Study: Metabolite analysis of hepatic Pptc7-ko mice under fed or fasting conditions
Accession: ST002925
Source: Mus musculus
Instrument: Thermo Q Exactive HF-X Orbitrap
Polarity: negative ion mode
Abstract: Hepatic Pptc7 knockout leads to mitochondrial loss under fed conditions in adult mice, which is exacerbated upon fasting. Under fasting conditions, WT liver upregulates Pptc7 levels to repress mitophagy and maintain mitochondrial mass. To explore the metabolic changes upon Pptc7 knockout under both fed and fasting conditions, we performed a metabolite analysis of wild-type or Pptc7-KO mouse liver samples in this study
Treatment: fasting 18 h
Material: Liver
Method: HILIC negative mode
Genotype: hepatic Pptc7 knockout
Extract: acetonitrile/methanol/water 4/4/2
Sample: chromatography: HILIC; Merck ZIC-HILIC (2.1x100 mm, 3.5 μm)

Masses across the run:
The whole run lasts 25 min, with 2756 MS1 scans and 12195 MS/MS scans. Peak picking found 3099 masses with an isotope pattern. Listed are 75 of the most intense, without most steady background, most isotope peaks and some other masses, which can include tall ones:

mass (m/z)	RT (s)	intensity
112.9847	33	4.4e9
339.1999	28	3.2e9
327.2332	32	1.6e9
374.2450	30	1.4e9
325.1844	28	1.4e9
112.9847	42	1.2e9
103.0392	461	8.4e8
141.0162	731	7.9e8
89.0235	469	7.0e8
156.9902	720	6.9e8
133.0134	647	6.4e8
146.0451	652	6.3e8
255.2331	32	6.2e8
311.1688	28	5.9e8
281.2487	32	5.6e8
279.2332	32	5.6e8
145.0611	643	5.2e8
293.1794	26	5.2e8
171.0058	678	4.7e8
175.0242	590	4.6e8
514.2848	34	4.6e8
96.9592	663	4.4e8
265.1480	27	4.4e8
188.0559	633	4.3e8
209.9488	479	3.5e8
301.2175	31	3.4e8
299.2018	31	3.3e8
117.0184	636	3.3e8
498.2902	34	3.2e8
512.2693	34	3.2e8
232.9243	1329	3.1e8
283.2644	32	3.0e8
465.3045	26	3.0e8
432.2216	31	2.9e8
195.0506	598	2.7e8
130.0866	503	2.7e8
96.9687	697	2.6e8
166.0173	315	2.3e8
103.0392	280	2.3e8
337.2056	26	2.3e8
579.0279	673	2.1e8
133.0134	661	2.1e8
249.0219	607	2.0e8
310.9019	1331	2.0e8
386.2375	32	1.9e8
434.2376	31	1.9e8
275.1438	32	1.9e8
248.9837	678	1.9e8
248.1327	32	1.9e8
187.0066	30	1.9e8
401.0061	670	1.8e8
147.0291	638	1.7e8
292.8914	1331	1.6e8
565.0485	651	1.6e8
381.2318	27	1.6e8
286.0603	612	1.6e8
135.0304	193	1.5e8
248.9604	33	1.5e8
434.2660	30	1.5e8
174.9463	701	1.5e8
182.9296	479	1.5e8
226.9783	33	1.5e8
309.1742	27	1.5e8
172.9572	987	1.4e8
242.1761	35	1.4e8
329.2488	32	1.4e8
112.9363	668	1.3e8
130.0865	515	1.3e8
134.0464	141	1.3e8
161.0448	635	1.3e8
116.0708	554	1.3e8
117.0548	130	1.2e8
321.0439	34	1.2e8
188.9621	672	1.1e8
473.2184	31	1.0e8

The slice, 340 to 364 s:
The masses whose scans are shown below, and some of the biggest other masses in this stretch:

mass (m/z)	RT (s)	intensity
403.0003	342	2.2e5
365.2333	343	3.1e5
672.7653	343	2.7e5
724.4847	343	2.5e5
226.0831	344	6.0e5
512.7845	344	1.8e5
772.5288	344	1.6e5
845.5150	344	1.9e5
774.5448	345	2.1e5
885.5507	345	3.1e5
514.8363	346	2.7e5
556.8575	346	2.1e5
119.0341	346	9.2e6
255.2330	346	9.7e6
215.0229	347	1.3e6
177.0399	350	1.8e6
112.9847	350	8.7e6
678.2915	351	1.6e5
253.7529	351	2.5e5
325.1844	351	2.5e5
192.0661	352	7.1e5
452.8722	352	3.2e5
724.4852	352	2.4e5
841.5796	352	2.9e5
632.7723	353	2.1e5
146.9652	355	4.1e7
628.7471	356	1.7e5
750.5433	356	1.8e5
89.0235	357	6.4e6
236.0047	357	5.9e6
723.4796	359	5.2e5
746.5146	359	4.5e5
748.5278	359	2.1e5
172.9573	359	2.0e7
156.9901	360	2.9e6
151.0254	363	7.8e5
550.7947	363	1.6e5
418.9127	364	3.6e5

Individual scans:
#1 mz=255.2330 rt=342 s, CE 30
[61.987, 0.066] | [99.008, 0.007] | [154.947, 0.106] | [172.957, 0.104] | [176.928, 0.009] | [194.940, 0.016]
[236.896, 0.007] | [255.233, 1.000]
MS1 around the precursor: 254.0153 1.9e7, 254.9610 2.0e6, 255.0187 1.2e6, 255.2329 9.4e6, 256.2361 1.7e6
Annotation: Composition C16H31O2-; not identified further. This scan alone may not settle the call.

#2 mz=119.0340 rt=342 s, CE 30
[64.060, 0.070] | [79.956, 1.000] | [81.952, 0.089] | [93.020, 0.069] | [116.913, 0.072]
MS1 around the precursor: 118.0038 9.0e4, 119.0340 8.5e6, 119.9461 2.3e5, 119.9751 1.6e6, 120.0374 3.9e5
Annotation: Tentative composition C4H7O4-. This scan alone may not settle the call. Much of the strong signal is not assigned to this ion.

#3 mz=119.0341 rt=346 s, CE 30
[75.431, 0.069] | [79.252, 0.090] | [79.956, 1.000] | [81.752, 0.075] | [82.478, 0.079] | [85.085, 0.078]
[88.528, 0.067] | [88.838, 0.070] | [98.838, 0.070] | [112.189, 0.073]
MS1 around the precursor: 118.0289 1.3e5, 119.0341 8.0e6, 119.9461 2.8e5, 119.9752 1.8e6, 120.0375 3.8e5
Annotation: Tentative composition C4H7O4-. This scan alone may not settle the call. Much of the strong signal is not assigned to this ion.

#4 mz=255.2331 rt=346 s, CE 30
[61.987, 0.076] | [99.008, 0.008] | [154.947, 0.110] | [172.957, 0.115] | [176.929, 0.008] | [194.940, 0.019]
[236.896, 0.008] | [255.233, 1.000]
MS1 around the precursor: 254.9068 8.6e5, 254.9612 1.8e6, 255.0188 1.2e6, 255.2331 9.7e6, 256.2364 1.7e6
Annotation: Composition C16H31O2-; not identified further. This scan alone may not settle the call.

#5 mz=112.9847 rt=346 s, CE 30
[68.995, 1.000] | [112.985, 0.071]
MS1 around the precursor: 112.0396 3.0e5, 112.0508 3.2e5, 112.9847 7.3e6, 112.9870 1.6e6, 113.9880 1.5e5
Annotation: [M-H]- of C2HF3O2, probably Trifluoroacetic acid, O=C(O)C(F)(F)F. Class: Carboxylic acids and derivatives. This scan alone may not settle the call.
Fragment ions:
  112.985 precursor
  68.995 CF3- (loss of CO2)
Candidates for C2HF3O2 [M-H]-, with the chance of each:
  Trifluoroacetic acid, O=C(O)C(F)(F)F (0.77)
  other (0.23)

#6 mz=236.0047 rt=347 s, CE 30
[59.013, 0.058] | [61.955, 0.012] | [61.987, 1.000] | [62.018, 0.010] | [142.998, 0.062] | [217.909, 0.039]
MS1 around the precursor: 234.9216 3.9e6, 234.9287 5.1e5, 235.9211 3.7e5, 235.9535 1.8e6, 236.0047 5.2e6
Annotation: Formula candidates: C6H6NO9- 0.64; C7H10NO4S2- 0.36. Under C6H6NO9-: fragments: 142.998 C5H3O5-, 59.013 C2H3O2-.

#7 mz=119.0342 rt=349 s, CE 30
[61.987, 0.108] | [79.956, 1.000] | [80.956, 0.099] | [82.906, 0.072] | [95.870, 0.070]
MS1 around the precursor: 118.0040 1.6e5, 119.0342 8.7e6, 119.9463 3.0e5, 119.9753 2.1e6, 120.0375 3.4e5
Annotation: Tentative composition C4H7O4-. This scan alone may not settle the call. Much of the strong signal is not assigned to this ion.

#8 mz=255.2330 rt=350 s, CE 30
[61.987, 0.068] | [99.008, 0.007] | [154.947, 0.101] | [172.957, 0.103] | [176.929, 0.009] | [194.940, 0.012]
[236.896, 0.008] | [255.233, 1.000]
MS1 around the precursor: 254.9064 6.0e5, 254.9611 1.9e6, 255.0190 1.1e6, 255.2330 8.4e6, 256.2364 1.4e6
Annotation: Composition C16H31O2-; not identified further. This scan alone may not settle the call.

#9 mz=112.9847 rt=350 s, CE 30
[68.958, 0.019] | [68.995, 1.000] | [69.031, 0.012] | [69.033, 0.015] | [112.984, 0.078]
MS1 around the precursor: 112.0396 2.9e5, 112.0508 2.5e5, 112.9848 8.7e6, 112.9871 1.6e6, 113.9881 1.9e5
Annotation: [M-H]- of C2HF3O2, probably Trifluoroacetic acid, O=C(O)C(F)(F)F. Class: Carboxylic acids and derivatives. This scan alone may not settle the call.
Fragment ions:
  112.984 precursor
  68.995 CF3- (loss of CO2)
Candidates for C2HF3O2 [M-H]-, with the chance of each:
  Trifluoroacetic acid, O=C(O)C(F)(F)F (0.77)
  other (0.23)

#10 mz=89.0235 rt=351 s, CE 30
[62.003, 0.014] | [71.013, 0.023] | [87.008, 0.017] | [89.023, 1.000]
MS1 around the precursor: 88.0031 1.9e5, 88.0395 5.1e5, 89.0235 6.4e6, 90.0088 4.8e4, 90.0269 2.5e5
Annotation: Likely formula C3H6O3 ([M-H]-, ion C3H5O3-).

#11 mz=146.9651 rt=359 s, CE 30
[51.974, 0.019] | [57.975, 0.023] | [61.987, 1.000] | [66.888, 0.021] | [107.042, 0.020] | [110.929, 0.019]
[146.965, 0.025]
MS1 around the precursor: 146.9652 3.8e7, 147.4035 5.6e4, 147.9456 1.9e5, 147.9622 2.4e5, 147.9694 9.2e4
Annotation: Likely inorganic or metal-containing ion.

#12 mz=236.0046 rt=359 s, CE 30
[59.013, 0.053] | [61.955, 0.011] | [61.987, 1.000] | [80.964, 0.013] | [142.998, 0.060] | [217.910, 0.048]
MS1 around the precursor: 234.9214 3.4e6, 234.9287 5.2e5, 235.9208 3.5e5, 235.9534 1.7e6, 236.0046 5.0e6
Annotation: Formula candidates: C6H6NO9- 0.69; C7H10NO4S2- 0.31. Under C6H6NO9-: fragment formulas: 142.998 C5H3O5-, 59.013 C2H3O2-.

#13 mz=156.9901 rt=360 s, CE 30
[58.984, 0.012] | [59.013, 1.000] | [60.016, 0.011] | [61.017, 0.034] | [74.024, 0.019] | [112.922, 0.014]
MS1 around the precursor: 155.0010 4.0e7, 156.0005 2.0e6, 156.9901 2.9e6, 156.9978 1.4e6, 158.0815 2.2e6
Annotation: Precursor loses H3PO4 to 59.013.

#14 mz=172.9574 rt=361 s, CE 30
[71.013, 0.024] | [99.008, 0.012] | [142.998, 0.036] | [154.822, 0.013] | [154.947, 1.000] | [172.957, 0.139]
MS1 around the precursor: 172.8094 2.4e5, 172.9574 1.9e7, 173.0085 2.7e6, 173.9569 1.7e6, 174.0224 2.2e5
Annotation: Likely inorganic or metal-containing ion.

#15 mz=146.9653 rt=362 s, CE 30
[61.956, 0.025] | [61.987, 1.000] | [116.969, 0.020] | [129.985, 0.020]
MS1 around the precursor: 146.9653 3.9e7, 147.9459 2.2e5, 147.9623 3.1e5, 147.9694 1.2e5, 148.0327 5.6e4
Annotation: Likely inorganic or metal-containing ion.

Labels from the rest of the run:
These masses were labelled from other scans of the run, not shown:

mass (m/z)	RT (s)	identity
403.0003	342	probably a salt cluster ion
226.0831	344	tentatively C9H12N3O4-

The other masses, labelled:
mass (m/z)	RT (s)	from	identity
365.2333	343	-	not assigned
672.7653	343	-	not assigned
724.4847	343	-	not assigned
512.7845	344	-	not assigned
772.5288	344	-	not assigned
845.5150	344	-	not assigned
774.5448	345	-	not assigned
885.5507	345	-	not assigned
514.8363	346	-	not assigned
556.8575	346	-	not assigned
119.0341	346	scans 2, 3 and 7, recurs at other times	tentatively C4H7O4- (the spectrum may be mixed) (perhaps background, or a peak's tail)
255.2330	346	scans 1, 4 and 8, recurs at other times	probably C16H31O2- (perhaps background, or a peak's tail)
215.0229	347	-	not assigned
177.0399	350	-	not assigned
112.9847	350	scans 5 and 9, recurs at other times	likely Trifluoroacetic acid, C2HF3O2 [M-H]-, usually a lab contaminant (perhaps background, or a peak's tail)
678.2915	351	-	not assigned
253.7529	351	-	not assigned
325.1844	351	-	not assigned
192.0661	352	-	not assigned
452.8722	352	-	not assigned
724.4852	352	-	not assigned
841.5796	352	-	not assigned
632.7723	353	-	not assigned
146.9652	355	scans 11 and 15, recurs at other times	probably an inorganic or metal-containing ion (perhaps background, or a peak's tail)
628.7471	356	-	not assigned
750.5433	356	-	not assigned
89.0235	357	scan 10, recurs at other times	probably C3H6O3 [M-H]- (perhaps background, or a peak's tail)
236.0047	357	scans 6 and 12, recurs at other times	not assigned (perhaps background, or a peak's tail)
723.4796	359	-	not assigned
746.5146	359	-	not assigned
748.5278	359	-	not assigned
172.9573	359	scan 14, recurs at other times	probably an inorganic or metal-containing ion (perhaps background, or a peak's tail)
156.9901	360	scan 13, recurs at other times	not assigned (perhaps background, or a peak's tail)
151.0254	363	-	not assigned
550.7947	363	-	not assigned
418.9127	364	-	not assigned